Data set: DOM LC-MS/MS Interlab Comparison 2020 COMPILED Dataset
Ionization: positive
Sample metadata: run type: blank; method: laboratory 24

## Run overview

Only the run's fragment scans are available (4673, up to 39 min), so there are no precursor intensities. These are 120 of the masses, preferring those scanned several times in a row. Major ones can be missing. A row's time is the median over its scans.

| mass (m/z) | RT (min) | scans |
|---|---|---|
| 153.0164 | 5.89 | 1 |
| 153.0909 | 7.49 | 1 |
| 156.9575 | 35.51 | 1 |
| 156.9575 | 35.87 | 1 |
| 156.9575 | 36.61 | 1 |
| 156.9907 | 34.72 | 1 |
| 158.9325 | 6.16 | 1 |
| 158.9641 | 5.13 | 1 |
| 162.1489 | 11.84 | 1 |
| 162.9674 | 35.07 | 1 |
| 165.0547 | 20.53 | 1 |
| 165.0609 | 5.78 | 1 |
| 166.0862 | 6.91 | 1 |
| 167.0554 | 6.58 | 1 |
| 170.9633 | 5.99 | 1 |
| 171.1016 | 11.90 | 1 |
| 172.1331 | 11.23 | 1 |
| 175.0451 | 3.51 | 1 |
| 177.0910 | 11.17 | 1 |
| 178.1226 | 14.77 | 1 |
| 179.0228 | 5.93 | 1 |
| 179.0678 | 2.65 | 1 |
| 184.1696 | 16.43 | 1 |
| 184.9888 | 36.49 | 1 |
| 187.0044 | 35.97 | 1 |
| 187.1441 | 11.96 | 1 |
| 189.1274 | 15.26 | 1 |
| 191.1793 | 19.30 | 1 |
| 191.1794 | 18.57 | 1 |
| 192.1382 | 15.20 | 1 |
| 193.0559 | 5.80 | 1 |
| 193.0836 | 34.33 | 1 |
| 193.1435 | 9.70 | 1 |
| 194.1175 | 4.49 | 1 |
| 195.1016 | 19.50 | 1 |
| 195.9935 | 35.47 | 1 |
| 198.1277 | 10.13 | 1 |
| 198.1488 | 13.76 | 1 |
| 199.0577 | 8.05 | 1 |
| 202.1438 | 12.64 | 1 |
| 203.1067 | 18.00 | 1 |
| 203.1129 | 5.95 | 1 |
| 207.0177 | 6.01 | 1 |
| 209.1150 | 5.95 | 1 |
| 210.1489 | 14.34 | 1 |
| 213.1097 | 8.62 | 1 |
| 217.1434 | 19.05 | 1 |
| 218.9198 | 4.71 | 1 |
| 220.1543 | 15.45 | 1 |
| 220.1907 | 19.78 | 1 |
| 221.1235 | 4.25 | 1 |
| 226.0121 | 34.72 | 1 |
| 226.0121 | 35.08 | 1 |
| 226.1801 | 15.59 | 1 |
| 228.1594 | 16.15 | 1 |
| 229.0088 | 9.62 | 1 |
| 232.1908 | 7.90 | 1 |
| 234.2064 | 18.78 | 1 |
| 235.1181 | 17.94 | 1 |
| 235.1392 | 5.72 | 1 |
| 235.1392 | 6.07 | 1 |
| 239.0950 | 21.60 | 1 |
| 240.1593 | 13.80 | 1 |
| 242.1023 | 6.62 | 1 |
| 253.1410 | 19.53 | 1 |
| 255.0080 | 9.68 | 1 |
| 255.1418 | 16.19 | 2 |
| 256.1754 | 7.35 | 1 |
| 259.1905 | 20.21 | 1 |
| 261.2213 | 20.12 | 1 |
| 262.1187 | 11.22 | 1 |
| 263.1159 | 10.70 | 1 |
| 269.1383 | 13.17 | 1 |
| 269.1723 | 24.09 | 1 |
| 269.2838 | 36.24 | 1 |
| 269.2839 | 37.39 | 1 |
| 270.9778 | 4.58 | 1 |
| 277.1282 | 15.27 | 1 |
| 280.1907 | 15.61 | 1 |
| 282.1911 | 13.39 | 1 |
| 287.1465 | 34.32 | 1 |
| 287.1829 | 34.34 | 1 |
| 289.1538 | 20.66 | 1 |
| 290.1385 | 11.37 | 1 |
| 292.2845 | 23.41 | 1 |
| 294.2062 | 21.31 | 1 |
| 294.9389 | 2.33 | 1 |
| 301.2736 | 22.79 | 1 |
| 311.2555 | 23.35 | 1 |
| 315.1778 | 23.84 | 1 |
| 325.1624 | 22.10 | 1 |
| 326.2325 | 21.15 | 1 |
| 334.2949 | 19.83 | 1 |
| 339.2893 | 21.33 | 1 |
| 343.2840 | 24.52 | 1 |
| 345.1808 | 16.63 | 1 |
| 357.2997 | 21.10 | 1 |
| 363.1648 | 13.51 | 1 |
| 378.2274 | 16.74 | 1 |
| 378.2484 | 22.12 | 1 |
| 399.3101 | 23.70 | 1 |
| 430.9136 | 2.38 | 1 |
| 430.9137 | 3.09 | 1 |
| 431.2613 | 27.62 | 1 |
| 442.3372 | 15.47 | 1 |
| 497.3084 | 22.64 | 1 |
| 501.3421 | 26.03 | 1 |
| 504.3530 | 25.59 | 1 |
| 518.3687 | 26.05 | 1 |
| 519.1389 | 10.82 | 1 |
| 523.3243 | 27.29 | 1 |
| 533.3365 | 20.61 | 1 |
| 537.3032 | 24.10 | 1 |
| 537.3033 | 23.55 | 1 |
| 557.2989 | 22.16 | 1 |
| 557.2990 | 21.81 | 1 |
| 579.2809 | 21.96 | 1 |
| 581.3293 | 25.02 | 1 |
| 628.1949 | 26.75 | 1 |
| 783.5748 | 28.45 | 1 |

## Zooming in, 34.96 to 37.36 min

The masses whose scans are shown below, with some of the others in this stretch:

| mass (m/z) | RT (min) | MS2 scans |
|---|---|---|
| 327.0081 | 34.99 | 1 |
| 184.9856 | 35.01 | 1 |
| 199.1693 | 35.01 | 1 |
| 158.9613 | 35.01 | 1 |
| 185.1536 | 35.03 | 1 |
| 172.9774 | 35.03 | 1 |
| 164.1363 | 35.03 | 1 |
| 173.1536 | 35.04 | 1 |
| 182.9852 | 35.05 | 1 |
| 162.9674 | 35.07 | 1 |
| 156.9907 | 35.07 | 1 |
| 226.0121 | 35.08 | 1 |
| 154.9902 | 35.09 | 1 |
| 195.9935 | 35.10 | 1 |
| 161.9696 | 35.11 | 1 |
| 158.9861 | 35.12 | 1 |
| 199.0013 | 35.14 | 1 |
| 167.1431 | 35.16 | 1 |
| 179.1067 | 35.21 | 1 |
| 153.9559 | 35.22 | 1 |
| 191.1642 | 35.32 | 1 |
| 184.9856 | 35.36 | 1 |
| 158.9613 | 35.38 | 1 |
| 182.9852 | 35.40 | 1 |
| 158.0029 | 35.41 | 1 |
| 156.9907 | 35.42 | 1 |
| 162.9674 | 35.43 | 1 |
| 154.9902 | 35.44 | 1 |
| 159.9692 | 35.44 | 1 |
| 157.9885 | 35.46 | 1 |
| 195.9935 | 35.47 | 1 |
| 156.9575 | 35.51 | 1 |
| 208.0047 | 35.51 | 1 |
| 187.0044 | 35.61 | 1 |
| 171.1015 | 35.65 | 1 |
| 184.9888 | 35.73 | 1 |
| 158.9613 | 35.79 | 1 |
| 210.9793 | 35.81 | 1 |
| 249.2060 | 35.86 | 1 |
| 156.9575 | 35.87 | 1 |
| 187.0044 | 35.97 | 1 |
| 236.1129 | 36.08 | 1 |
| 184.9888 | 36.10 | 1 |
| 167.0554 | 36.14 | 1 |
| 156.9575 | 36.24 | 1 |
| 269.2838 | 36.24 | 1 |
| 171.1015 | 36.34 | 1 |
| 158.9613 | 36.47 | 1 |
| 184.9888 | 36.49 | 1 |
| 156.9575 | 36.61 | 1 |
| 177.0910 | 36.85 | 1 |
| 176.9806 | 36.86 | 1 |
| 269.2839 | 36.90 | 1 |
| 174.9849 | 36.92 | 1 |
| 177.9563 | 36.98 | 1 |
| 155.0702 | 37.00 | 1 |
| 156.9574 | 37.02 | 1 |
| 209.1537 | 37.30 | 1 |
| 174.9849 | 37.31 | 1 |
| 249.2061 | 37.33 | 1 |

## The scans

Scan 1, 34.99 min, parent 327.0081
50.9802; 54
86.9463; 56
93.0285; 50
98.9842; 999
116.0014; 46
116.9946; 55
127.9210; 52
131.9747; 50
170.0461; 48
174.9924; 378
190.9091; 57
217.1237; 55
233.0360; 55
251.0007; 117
Ion formula probably C9H19Cl3O4P+. Estimated probability 0.88.

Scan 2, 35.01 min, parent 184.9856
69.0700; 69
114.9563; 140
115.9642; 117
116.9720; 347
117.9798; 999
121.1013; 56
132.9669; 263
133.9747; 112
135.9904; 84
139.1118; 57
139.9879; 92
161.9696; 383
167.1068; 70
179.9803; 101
Likely inorganic or metal-containing ion. Estimated probability 0.80.

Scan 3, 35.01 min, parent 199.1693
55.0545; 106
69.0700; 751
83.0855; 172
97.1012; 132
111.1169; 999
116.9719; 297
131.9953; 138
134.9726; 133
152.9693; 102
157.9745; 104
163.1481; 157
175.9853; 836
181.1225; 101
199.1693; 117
Likely formula C12H22O2 ([M+H]+, ion C12H23O2+). Estimated probability 0.82.
Assigned peaks:
- 199.1693: C12H23O2+ (precursor)
- 163.1481: C12H19+ (loss of 2 H2O)
- 111.1169: C8H15+ (loss of C4H8O2)
- 97.1012: C7H13+ (loss of C5H10O2)
- 83.0855: C6H11+ (loss of C6H12O2)
- 69.0700: C5H9+ (loss of C7H14O2)
- 55.0545: C4H7+ (loss of C8H16O2)

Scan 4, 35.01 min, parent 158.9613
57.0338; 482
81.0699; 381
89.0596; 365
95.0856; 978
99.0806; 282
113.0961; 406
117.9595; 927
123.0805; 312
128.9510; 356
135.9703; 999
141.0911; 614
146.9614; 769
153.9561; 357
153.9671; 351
Precursor loses CH2O to 128.9510. No confident formula. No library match.

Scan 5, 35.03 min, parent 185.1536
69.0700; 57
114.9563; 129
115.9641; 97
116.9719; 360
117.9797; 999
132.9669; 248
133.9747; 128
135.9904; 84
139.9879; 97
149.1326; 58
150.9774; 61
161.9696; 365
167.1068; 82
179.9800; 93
Ion formula probably C11H21O2+. Another ion of the same compound would help confirm this. Some main peaks are unassigned, so the spectrum may be mixed.

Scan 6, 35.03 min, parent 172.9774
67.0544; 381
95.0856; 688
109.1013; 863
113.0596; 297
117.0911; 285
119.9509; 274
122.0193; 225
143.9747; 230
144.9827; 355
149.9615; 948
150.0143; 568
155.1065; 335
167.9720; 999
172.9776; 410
Precursor loses CO to 144.9827. No confident formula. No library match.

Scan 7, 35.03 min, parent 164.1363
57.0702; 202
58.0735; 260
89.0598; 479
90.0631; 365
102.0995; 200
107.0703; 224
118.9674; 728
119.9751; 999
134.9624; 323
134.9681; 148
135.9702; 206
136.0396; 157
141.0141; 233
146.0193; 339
No confident formula. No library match.

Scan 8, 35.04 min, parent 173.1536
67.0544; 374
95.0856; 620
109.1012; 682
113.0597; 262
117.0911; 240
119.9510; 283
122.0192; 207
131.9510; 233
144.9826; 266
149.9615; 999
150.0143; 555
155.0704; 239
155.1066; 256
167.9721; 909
Likely formula C10H20O2 ([M+H]+, ion C10H21O2+). Some main peaks are unassigned, so the spectrum may be mixed.

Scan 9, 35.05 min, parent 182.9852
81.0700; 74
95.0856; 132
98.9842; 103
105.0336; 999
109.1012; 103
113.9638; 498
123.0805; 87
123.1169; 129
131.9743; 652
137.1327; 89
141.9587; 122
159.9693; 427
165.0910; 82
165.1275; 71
Reads as iron adduct ion (FeC5H7N2O2+). Estimated probability 0.71.

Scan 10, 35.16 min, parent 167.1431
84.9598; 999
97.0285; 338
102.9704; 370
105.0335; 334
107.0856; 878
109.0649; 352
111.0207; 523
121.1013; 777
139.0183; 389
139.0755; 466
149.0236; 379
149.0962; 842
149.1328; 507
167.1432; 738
Composition C11H19O+; not identified further. This scan alone may not settle the call.

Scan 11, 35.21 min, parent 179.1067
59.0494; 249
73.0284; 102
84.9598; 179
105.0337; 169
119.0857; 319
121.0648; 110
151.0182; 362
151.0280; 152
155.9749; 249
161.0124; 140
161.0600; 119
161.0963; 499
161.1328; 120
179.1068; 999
Likely formula C11H14O2 ([M+H]+, ion C11H15O2+). Estimated probability 0.89.
Assigned peaks:
- 179.1068: C11H15O2+ (precursor)
- 161.0963: C11H13O+ (loss of H2O)
- 121.0648: C8H9O+ (loss of C3H6O)
- 119.0857: C9H11+ (loss of C2H4O2)
- 105.0337: C7H5O+ (loss of C4H10O)
- 73.0284: C3H5O2+ (loss of C8H10)
- 59.0494: C3H7O+ (loss of C8H8O)

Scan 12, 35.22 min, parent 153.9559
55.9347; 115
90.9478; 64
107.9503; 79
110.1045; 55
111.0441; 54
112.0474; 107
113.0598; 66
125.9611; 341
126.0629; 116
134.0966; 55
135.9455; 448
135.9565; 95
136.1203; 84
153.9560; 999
Reads as iron adduct ion (FeCH6O5+). Estimated probability 0.97.

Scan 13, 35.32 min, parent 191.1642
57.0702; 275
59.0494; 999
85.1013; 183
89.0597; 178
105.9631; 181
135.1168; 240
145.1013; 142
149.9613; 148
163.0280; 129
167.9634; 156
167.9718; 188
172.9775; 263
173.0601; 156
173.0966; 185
Likely formula C10H22O3 ([M+H]+, ion C10H23O3+).

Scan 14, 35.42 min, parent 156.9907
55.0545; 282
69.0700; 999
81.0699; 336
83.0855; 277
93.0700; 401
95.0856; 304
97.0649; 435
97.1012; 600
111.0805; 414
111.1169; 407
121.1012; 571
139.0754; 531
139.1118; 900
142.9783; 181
No confident formula. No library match.

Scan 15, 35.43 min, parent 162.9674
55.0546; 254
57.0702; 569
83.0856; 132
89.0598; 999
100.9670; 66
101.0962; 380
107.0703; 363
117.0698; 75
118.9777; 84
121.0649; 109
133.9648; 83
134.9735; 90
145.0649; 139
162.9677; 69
No confident formula. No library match.

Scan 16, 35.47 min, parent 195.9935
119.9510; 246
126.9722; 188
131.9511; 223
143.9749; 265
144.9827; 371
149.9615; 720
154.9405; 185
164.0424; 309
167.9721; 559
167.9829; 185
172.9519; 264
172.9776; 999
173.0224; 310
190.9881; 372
No confident formula. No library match.

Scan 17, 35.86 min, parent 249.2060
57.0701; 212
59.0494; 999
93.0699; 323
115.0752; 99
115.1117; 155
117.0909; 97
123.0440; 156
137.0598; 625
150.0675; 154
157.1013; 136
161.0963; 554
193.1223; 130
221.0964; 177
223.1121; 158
Likely formula C13H28O4 ([M+H]+, ion C13H29O4+).

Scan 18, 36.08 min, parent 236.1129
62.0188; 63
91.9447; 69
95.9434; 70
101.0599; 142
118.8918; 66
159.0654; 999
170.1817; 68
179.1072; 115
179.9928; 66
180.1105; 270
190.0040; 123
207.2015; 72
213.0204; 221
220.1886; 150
Composition C9H18NO6+; not identified further. Estimated probability 0.93.
Structure candidates for C9H14O6 [M+NH4]+, most likely first:
- triacetin, CC(=O)OCC(COC(C)=O)OC(C)=O, p=29%
- dimethyl 3-acetyloxypentanedioate, COC(=O)CC(CC(=O)OC)OC(C)=O, p=3%
- none of these, p=68%
Assigned peaks:
- 159.0654: C7H11O4+ (loss of C2H7NO2)
- 101.0599: C5H9O2+ (loss of C4H9NO4)

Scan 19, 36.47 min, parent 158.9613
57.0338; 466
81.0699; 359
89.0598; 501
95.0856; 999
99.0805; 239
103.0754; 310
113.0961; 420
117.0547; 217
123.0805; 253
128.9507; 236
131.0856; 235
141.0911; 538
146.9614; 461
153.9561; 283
Precursor loses CH2O to 128.9507. No confident formula. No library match.

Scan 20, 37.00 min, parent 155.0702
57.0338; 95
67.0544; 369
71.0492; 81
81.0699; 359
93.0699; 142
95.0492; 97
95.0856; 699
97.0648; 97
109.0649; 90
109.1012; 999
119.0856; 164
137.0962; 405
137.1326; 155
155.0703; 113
Likely formula C8H10O3 ([M+H]+, ion C8H11O3+).

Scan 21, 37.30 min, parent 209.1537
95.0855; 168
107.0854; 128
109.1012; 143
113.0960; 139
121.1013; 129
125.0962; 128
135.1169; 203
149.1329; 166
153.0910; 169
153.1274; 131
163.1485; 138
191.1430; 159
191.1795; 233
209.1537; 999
Composition C13H21O2+; not identified further. Estimated probability 1.00.
Assigned peaks:
- 209.1537: C13H21O2+ (precursor)
- 191.1430: C13H19O+ (loss of H2O)
- 163.1485: C12H19+ (loss of CH2O2)
- 153.1274: C10H17O+ (loss of C3H4O)
- 153.0910: C9H13O2+ (loss of C4H8)
- 149.1329: C11H17+ (loss of C2H4O2)
- 135.1169: C10H15+ (loss of C3H6O2)
- 125.0962: C8H13O+ (loss of C5H8O)
- 121.1013: C9H13+ (loss of C4H8O2)
- 113.0960: C7H13O+ (loss of C6H8O)
- 109.1012: C8H13+ (loss of C5H8O2)
- 107.0854: C8H11+ (loss of C5H10O2)
- 95.0855: C7H11+ (loss of C6H10O2)

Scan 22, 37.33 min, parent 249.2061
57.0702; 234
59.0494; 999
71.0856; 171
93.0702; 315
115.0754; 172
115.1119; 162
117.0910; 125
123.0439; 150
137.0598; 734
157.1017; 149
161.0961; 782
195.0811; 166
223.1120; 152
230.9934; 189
Likely formula C13H28O4 ([M+H]+, ion C13H29O4+).

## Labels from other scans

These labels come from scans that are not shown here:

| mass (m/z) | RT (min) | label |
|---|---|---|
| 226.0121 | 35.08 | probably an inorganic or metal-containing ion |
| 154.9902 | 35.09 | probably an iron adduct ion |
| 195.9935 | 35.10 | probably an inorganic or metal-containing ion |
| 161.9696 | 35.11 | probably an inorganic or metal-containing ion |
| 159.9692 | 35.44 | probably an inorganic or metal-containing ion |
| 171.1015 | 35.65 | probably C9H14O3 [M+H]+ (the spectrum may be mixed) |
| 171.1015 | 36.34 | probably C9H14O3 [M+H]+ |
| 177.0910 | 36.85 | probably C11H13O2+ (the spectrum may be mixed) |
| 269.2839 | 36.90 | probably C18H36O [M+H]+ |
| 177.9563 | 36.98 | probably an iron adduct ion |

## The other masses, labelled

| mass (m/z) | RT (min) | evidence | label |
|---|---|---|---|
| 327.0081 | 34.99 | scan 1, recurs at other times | tentatively C9H19Cl3O4P+ (perhaps background, or a peak's tail) |
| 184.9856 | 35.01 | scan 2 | probably an inorganic or metal-containing ion |
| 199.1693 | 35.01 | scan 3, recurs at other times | probably C12H22O2 [M+H]+ (perhaps background, or a peak's tail) |
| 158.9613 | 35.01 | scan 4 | no label |
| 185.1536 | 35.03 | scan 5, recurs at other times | tentatively C11H21O2+ (the spectrum may be mixed) (perhaps background, or a peak's tail) |
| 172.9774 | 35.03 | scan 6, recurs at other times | no label (perhaps background, or a peak's tail) |
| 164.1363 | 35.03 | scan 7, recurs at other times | no label (perhaps background, or a peak's tail) |
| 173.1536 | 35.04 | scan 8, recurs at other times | probably C10H20O2 [M+H]+ (the spectrum may be mixed) (perhaps background, or a peak's tail) |
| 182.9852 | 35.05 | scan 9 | probably an iron adduct ion |
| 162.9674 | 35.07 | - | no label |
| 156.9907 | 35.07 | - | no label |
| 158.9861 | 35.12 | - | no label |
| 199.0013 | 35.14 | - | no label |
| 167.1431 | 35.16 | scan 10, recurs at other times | probably C11H19O+ (perhaps background, or a peak's tail) |
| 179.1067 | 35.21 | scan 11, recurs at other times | probably C11H14O2 [M+H]+ (perhaps background, or a peak's tail) |
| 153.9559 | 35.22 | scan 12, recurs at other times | probably an iron adduct ion (perhaps background, or a peak's tail) |
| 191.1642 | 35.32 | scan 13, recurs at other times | probably C10H22O3 [M+H]+ (perhaps background, or a peak's tail) |
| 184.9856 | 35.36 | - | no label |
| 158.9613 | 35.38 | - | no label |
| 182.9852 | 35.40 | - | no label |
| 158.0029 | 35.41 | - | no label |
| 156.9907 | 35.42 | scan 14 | no label |
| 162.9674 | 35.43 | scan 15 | no label |
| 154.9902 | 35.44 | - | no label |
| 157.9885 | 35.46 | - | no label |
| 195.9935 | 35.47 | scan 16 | no label |
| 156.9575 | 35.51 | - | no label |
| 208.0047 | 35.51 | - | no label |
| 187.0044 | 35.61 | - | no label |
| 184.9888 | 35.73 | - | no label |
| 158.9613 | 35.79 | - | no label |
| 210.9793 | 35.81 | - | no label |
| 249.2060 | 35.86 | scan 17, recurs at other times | probably C13H28O4 [M+H]+ (perhaps background, or a peak's tail) |
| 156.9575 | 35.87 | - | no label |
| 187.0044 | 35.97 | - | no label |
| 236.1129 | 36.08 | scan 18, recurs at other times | C9H18NO6+ (perhaps background, or a peak's tail) |
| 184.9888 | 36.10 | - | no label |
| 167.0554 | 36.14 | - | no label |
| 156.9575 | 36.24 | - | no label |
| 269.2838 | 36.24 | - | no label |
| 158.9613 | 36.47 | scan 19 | no label |
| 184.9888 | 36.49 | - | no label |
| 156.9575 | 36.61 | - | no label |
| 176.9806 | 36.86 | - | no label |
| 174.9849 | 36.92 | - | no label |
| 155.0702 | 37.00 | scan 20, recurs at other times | probably C8H10O3 [M+H]+ (perhaps background, or a peak's tail) |
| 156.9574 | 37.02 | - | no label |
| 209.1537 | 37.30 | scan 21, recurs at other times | C13H21O2+ (perhaps background, or a peak's tail) |
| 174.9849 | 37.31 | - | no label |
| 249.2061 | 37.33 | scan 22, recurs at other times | probably C13H28O4 [M+H]+ (perhaps background, or a peak's tail) |